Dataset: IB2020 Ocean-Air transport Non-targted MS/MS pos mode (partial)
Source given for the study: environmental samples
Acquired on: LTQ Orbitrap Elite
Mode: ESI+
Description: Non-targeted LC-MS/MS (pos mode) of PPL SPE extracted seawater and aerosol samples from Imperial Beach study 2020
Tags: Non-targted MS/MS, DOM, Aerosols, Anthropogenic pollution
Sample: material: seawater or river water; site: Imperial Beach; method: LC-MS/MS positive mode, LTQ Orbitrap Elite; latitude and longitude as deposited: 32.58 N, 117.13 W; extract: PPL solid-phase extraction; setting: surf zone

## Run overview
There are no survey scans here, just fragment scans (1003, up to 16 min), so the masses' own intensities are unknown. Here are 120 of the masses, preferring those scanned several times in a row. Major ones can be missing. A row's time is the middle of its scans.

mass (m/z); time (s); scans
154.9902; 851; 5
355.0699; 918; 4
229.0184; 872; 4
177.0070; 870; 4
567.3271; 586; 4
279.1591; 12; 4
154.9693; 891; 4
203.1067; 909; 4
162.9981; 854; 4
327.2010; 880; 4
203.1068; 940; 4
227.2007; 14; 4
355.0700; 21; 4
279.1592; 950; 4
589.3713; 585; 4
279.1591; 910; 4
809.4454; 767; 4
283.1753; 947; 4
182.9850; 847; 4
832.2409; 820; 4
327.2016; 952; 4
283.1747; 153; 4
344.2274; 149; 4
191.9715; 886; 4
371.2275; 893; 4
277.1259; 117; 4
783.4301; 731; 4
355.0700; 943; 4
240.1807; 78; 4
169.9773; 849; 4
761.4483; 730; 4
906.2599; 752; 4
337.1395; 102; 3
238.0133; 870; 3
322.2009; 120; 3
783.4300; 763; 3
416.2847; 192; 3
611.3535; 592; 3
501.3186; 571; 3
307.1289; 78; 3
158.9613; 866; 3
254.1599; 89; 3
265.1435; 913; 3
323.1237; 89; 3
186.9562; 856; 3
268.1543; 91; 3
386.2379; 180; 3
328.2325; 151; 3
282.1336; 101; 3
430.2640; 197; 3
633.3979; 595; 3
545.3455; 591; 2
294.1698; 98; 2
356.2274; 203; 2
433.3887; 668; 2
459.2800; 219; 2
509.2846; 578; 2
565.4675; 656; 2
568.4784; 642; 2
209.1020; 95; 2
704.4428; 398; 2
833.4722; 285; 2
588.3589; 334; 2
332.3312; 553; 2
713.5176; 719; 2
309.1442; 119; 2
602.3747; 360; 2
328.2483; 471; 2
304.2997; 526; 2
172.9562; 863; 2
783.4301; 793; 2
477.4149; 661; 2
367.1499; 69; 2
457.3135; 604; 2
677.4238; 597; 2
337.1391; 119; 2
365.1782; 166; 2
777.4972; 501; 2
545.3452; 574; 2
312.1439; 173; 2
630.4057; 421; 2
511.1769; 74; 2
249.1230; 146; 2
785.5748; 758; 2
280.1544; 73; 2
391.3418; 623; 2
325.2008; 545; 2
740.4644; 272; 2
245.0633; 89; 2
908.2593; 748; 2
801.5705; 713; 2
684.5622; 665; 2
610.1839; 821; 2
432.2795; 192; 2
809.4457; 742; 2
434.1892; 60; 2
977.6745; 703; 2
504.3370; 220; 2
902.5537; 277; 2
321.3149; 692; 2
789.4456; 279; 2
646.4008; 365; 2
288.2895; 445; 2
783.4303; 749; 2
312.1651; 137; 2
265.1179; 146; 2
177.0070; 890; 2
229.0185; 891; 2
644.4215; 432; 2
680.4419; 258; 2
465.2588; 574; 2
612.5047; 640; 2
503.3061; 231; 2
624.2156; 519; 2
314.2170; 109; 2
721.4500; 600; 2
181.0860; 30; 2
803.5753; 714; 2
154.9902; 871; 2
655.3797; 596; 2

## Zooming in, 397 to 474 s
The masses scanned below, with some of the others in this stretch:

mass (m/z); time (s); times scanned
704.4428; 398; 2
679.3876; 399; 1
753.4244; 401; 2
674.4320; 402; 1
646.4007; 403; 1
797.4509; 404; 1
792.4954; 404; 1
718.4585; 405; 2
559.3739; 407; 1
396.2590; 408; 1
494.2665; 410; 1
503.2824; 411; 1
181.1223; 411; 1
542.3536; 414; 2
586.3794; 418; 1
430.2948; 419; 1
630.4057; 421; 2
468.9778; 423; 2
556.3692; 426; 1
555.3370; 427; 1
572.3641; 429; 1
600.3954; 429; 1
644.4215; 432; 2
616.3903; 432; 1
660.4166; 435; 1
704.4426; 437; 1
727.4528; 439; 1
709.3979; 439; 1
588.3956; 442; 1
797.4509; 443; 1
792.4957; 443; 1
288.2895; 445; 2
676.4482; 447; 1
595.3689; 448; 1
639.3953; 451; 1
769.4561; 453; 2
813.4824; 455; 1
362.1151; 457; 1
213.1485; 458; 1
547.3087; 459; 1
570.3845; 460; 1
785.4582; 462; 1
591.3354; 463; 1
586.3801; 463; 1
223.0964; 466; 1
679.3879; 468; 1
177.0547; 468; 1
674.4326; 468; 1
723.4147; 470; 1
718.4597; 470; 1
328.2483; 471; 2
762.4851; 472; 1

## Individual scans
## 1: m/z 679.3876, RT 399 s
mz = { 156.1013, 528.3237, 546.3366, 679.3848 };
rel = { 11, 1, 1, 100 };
Best ion formula, uncertain: C31H60NaO14+. Another ion of the same compound would help confirm this.

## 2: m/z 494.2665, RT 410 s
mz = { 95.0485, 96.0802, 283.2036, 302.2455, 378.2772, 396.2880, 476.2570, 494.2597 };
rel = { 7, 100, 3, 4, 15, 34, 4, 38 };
Mass differences fit H3PO4 to 396.2880. By mass alone: 96.0802 C6H10N+. Formula: undetermined. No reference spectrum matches.

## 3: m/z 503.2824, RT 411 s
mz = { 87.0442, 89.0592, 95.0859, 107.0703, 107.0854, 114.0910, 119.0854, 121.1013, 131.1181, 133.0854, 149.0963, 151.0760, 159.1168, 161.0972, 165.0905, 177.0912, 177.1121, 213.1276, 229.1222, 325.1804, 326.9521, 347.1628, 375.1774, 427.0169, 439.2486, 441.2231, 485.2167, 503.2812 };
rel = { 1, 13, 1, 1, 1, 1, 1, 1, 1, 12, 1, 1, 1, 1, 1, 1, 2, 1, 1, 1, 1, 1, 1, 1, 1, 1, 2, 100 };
Ion C23H44NaO10+, likely [M+Na]+ of C23H44O10; structure open. Another ion of the same compound would help confirm this. Estimated probability 0.76.
Annotated peaks:
87.0442: C4H7O2+
89.0592: C4H9O2+
95.0859: C7H11+
107.0703: C4H11O3+
107.0854: C8H11+
119.0854: C9H11+
121.1013: C9H13+
133.0854: C6H13O3+
149.0963: C10H13O+
159.1168: C12H15+
165.0905: C10H13O2+
177.0912: C11H13O2+
177.1121: C8H17O4+
213.1276: C15H17O+
229.1222: C15H17O2+
503.2812: C23H44NaO10+ precursor

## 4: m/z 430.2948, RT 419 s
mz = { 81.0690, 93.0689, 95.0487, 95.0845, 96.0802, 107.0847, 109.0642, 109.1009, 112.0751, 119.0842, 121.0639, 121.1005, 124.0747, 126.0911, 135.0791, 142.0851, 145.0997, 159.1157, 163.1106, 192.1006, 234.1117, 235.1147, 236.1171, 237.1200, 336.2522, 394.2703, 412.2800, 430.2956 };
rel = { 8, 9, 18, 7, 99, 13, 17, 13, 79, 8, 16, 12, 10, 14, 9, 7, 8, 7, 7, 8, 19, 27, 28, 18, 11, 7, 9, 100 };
Best ion formula, uncertain: C26H40NO4+. Estimated probability 0.82.
Annotated peaks:
81.0690: C6H9+
93.0689: C7H9+
95.0487: C6H7O+
95.0845: C7H11+
96.0802: C6H10N+
107.0847: C8H11+
109.0642: C7H9O+
109.1009: C8H13+
112.0751: C6H10NO+
119.0842: C9H11+
121.0639: C8H9O+
121.1005: C9H13+
124.0747: C7H10NO+
126.0911: C7H12NO+
135.0791: C9H11O+
142.0851: C7H12NO2+
145.0997: C11H13+
159.1157: C12H15+
163.1106: C11H15O+
192.1006: C11H14NO2+
234.1117: C13H16NO3+
336.2522: C20H34NO3+ (C6H6O lost)
430.2956: C26H40NO4+ precursor

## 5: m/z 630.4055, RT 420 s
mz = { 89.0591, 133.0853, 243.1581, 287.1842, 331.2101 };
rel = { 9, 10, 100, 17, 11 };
Ion C29H60NO13+, likely [M+NH4]+ of C29H56O13; structure open. Estimated probability 0.88.
Annotated peaks:
89.0591: C4H9O2+
133.0853: C6H13O3+
243.1581: C13H23O4+
287.1842: C15H27O5+
331.2101: C17H31O6+
Candidates for C29H56O13 [M+NH4]+, with the chance of each:
O=C(O)CCCCCCCCCC(=O)OCCOCCOCCOCCOCCOCCOCCOCCOCCO (in silico): 0.09
O=C(CCCCCCCCCC(=O)OCCOCCOCCOCCOCCO)OCCOCCOCCOCCO (in silico): 0.03
none of these: 0.88

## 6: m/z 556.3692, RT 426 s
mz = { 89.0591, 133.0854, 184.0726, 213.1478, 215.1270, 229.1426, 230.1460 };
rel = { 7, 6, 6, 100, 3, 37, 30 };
The ion is C26H54NO11+. A better scan would help confirm this. Estimated probability 0.93.
Annotated peaks:
89.0591: C4H9O2+
133.0854: C6H13O3+
213.1478: C12H21O3+
229.1426: C12H21O4+

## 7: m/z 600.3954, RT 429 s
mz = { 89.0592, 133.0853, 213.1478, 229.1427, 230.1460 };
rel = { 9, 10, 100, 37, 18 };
Ion C28H58NO12+, likely [M+NH4]+ of C28H54O12; structure open. Estimated probability 0.81.
Annotated peaks:
89.0592: C4H9O2+
133.0853: C6H13O3+
213.1478: C12H21O3+
229.1427: C12H21O4+

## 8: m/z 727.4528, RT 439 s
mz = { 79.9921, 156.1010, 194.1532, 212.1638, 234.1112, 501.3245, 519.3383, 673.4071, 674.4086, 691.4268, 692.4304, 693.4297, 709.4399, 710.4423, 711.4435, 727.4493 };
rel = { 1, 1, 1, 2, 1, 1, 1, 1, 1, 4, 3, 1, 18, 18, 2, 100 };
Ion C41H63N2O9+, likely [M+H]+ of C41H62N2O9; structure open.

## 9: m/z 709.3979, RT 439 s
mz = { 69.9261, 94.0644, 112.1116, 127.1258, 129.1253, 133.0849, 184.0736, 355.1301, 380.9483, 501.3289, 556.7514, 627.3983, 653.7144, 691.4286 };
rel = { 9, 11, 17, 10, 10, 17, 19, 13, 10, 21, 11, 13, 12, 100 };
The ion is C32H62NaO15+. Another ion of the same compound would help confirm this.

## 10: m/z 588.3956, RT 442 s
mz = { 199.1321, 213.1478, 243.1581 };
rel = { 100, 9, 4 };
Ion C27H58NO12+, likely [M+NH4]+ of C27H54O12; structure open. Estimated probability 0.78.
Annotated peaks:
199.1321: C11H19O3+
213.1478: C12H21O3+

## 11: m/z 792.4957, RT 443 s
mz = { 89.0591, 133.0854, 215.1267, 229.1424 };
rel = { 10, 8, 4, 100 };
Ion C36H74NO17+, likely [M+NH4]+ of C36H70O17; structure open. Estimated probability 0.86.
Annotated peaks:
89.0591: C4H9O2+
133.0854: C6H13O3+
229.1424: C12H21O4+
Candidates for C36H70O17 [M+NH4]+, with the chance of each:
COC(=O)CCCCCCCC(=O)OCCOCCOCCOCCOCCOCCOCCOCCOCCOCCOCCOCCOCCO (in silico): 0.13
O=C(O)CCCCCCCCC(=O)OCCOCCOCCOCCOCCOCCOCCOCCOCCOCCOCCOCCOCCO (in silico): 0.03
none of these: 0.84

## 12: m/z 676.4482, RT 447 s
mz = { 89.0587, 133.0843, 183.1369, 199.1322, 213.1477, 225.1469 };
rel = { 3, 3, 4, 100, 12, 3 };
Ion C31H66NO14+, likely [M+NH4]+ of C31H62O14; structure open. Estimated probability 0.76.
Annotated peaks:
199.1322: C11H19O3+
213.1477: C12H21O3+

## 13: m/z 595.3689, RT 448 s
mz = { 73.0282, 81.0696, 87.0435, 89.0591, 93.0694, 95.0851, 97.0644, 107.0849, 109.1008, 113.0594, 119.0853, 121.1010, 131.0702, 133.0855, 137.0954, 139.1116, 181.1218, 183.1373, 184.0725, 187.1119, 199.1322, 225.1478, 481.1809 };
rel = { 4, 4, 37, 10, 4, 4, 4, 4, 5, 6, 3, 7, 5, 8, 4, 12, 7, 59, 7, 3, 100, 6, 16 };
Formula candidates: C29H55O12+, score 0.52. The first would be C29H54O12 as [M+H]+. If C29H55O12+: assigned product ions: 225.1478 C13H21O3+, 199.1322 C11H19O3+, 183.1373 C11H19O2+, 181.1218 C11H17O2+, 139.1116 C9H15O+, 137.0954 C9H13O+, 133.0855 C6H13O3+, 131.0702 C6H11O3+, 121.1010 C9H13+, 113.0594 C6H9O2+, 109.1008 C8H13+, 89.0591 C4H9O2+, 87.0435 C4H7O2+, 81.0696 C6H9+, 73.0282 C3H5O2+. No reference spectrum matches.

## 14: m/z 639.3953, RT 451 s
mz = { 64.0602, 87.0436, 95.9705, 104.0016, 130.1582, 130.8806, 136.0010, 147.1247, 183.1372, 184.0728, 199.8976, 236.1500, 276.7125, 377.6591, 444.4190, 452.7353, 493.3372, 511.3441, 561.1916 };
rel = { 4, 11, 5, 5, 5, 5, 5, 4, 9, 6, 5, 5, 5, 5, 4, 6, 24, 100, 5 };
Mass differences fit C6H10O4 to 493.3372. By mass alone: 130.1582 C8H20N+, 87.0436 C4H7O2+. Formula: undetermined. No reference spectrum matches.

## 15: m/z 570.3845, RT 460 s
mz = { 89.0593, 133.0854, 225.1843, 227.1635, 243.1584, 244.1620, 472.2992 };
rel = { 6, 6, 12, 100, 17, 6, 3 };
Best ion formula, uncertain: C27H56NO11+. Another ion of the same compound would help confirm this. Estimated probability 0.80.
Annotated peaks:
89.0593: C4H9O2+
133.0854: C6H13O3+
225.1843: C14H25O2+
227.1635: C13H23O3+
243.1584: C13H23O4+

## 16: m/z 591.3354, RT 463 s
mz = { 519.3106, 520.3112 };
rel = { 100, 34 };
Ion C27H52NaO12+, likely [M+Na]+ of C27H52O12; structure open. Another ion of the same compound would help confirm this. Estimated probability 0.81.
Annotated peaks:
519.3106: C24H48NaO10+ (C3H4O2 lost)

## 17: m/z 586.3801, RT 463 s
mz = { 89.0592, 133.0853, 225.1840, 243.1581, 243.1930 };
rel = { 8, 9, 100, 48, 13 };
Comes out with scan 16, and together they fit one molecule, C27H52O12, as [M+Na]+ there and [M+NH4]+ here. That would make the ion C27H56NO12+.
Annotated peaks:
89.0592: C4H9O2+
133.0853: C6H13O3+
225.1840: C14H25O2+
243.1581: C13H23O4+

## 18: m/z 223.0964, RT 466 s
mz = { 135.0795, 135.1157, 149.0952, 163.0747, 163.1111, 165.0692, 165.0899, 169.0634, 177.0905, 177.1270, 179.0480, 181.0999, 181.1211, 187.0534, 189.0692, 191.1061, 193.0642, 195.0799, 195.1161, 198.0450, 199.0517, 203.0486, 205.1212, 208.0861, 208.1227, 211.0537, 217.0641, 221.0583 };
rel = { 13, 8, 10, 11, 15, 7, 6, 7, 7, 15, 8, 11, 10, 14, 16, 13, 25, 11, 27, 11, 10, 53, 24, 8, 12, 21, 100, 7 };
The ion is C12H15O4+. A better scan would help confirm this.

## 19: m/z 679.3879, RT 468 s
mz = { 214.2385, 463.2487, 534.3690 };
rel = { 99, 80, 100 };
Best ion formula, uncertain: C31H60NaO14+. Another ion of the same compound would help confirm this.

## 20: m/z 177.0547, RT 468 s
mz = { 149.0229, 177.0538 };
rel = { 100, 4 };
The ion is C10H9O3+. Estimated probability 0.95.
Annotated peaks:
149.0229: C8H5O3+ (C2H4 lost)
177.0538: C10H9O3+ precursor
Candidates, with the chance of each:
Monoethyl phthalate, CCOC(=O)c1ccccc1C(=O)O as [M+H-H2O]+: 0.28
3,4-dihydro-2-benzoxepine-1,5-dione, O=C1CCOC(=O)c2ccccc21 as [M+H]+: 0.08
none of these: 0.64

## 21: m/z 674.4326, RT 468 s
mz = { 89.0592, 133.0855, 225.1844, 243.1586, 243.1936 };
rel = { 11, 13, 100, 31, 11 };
Ion C31H64NO14+, likely [M+NH4]+ of C31H60O14; structure open. A better scan would help confirm this. Estimated probability 0.75.
Annotated peaks:
89.0592: C4H9O2+
133.0855: C6H13O3+
225.1844: C14H25O2+
243.1586: C13H23O4+
243.1936: C14H27O3+

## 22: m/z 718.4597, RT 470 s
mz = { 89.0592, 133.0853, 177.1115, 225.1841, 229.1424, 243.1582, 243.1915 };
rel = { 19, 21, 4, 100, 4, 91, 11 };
Ion C33H68NO15+, likely [M+NH4]+ of C33H64O15; structure open. Estimated probability 0.85.
Annotated peaks:
89.0592: C4H9O2+
133.0853: C6H13O3+
225.1841: C14H25O2+
243.1582: C13H23O4+

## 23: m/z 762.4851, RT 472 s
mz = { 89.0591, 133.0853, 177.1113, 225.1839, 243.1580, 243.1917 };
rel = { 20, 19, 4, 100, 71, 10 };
Best ion formula, uncertain: C35H72NO16+. Estimated probability 0.64.
Annotated peaks:
89.0591: C4H9O2+
133.0853: C6H13O3+
177.1113: C8H17O4+
225.1839: C14H25O2+
243.1580: C13H23O4+

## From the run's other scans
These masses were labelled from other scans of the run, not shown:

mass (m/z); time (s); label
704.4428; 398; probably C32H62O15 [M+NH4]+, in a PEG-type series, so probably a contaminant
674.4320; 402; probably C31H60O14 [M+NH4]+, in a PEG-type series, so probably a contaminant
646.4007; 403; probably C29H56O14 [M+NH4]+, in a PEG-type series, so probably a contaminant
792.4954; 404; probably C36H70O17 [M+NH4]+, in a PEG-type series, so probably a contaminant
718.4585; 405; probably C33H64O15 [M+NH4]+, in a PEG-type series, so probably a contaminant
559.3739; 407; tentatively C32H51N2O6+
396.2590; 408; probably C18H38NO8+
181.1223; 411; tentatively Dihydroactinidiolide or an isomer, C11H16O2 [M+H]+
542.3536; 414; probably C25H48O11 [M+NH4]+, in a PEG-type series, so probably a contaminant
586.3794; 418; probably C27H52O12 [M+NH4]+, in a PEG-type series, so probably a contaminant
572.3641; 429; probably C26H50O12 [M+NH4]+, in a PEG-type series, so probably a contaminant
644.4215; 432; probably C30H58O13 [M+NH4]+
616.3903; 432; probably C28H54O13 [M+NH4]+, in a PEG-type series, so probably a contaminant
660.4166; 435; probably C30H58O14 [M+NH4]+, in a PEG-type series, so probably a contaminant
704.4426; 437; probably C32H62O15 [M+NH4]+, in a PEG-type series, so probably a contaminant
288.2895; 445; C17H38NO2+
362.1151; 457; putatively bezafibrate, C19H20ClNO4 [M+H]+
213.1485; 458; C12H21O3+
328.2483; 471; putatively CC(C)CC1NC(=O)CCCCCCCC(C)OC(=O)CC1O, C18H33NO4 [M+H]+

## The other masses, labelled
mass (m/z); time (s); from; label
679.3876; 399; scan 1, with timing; probably [M+Na]+ of the molecule that gives 674.4320 (C31H60O14), in a PEG-type series, so probably a contaminant
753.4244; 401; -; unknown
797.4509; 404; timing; probably [M+Na]+ of the molecule that gives 792.4954 (C36H70O17), in a PEG-type series, so probably a contaminant
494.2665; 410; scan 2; unknown
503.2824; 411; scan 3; probably C23H44O10 [M+Na]+
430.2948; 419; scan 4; tentatively C26H40NO4+
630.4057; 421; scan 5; probably C29H56O13 [M+NH4]+, in a PEG-type series, so probably a contaminant
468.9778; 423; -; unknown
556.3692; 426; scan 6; probably C26H54NO11+
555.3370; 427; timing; probably [M+H]+ of the molecule that gives 572.3641 (C26H50O12), in a PEG-type series, so probably a contaminant
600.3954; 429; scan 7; probably C28H54O12 [M+NH4]+
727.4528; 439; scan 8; probably C41H62N2O9 [M+H]+
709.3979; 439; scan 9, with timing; probably [M+Na]+ of the molecule that gives 704.4426 (C32H62O15), in a PEG-type series, so probably a contaminant
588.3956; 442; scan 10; probably C27H54O12 [M+NH4]+
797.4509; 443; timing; probably [M+Na]+ of the molecule that gives 792.4957 (C36H70O17)
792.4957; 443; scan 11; probably C36H70O17 [M+NH4]+
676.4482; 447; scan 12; probably C31H62O14 [M+NH4]+
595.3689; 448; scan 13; unknown
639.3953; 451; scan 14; unknown
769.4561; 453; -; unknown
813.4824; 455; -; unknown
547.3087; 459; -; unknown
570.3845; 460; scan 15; tentatively C27H56NO11+
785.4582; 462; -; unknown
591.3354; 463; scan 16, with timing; probably [M+Na]+ of the molecule that gives 586.3801 (C27H52O12)
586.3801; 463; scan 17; probably C27H52O12 [M+NH4]+
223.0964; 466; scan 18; probably C12H15O4+
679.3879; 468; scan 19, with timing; probably [M+Na]+ of the molecule that gives 674.4326 (C31H60O14)
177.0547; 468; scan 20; C10H9O3+
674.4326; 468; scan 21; probably C31H60O14 [M+NH4]+
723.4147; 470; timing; probably [M+Na]+ of the molecule that gives 718.4597 (C33H64O15)
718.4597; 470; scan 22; probably C33H64O15 [M+NH4]+
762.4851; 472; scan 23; tentatively C35H72NO16+

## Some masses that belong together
- At 402 s, 2 masses probably come from one molecule, C31H60O14, in a PEG-type series, so probably a contaminant: 674.4320 [M+NH4]+ and 679.3876 [M+Na]+.
- At 404 s, 2 masses probably come from one molecule, C36H70O17, in a PEG-type series, so probably a contaminant: 792.4954 [M+NH4]+ and 797.4509 [M+Na]+.
- At 429 s, 2 masses probably come from one molecule, C26H50O12, in a PEG-type series, so probably a contaminant: 572.3641 [M+NH4]+ and 555.3370 [M+H]+.
- At 437 s, 2 masses probably come from one molecule, C32H62O15, in a PEG-type series, so probably a contaminant: 704.4426 [M+NH4]+ and 709.3979 [M+Na]+.
- At 443 s, 2 masses probably come from one molecule, C36H70O17: 792.4957 [M+NH4]+ and 797.4509 [M+Na]+.
- At 463 s, 2 masses probably come from one molecule, C27H52O12: 586.3801 [M+NH4]+ and 591.3354 [M+Na]+.
- At 468 s, 2 masses probably come from one molecule, C31H60O14: 674.4326 [M+NH4]+ and 679.3879 [M+Na]+.
- At 470 s, 2 masses probably come from one molecule, C33H64O15: 718.4597 [M+NH4]+ and 723.4147 [M+Na]+.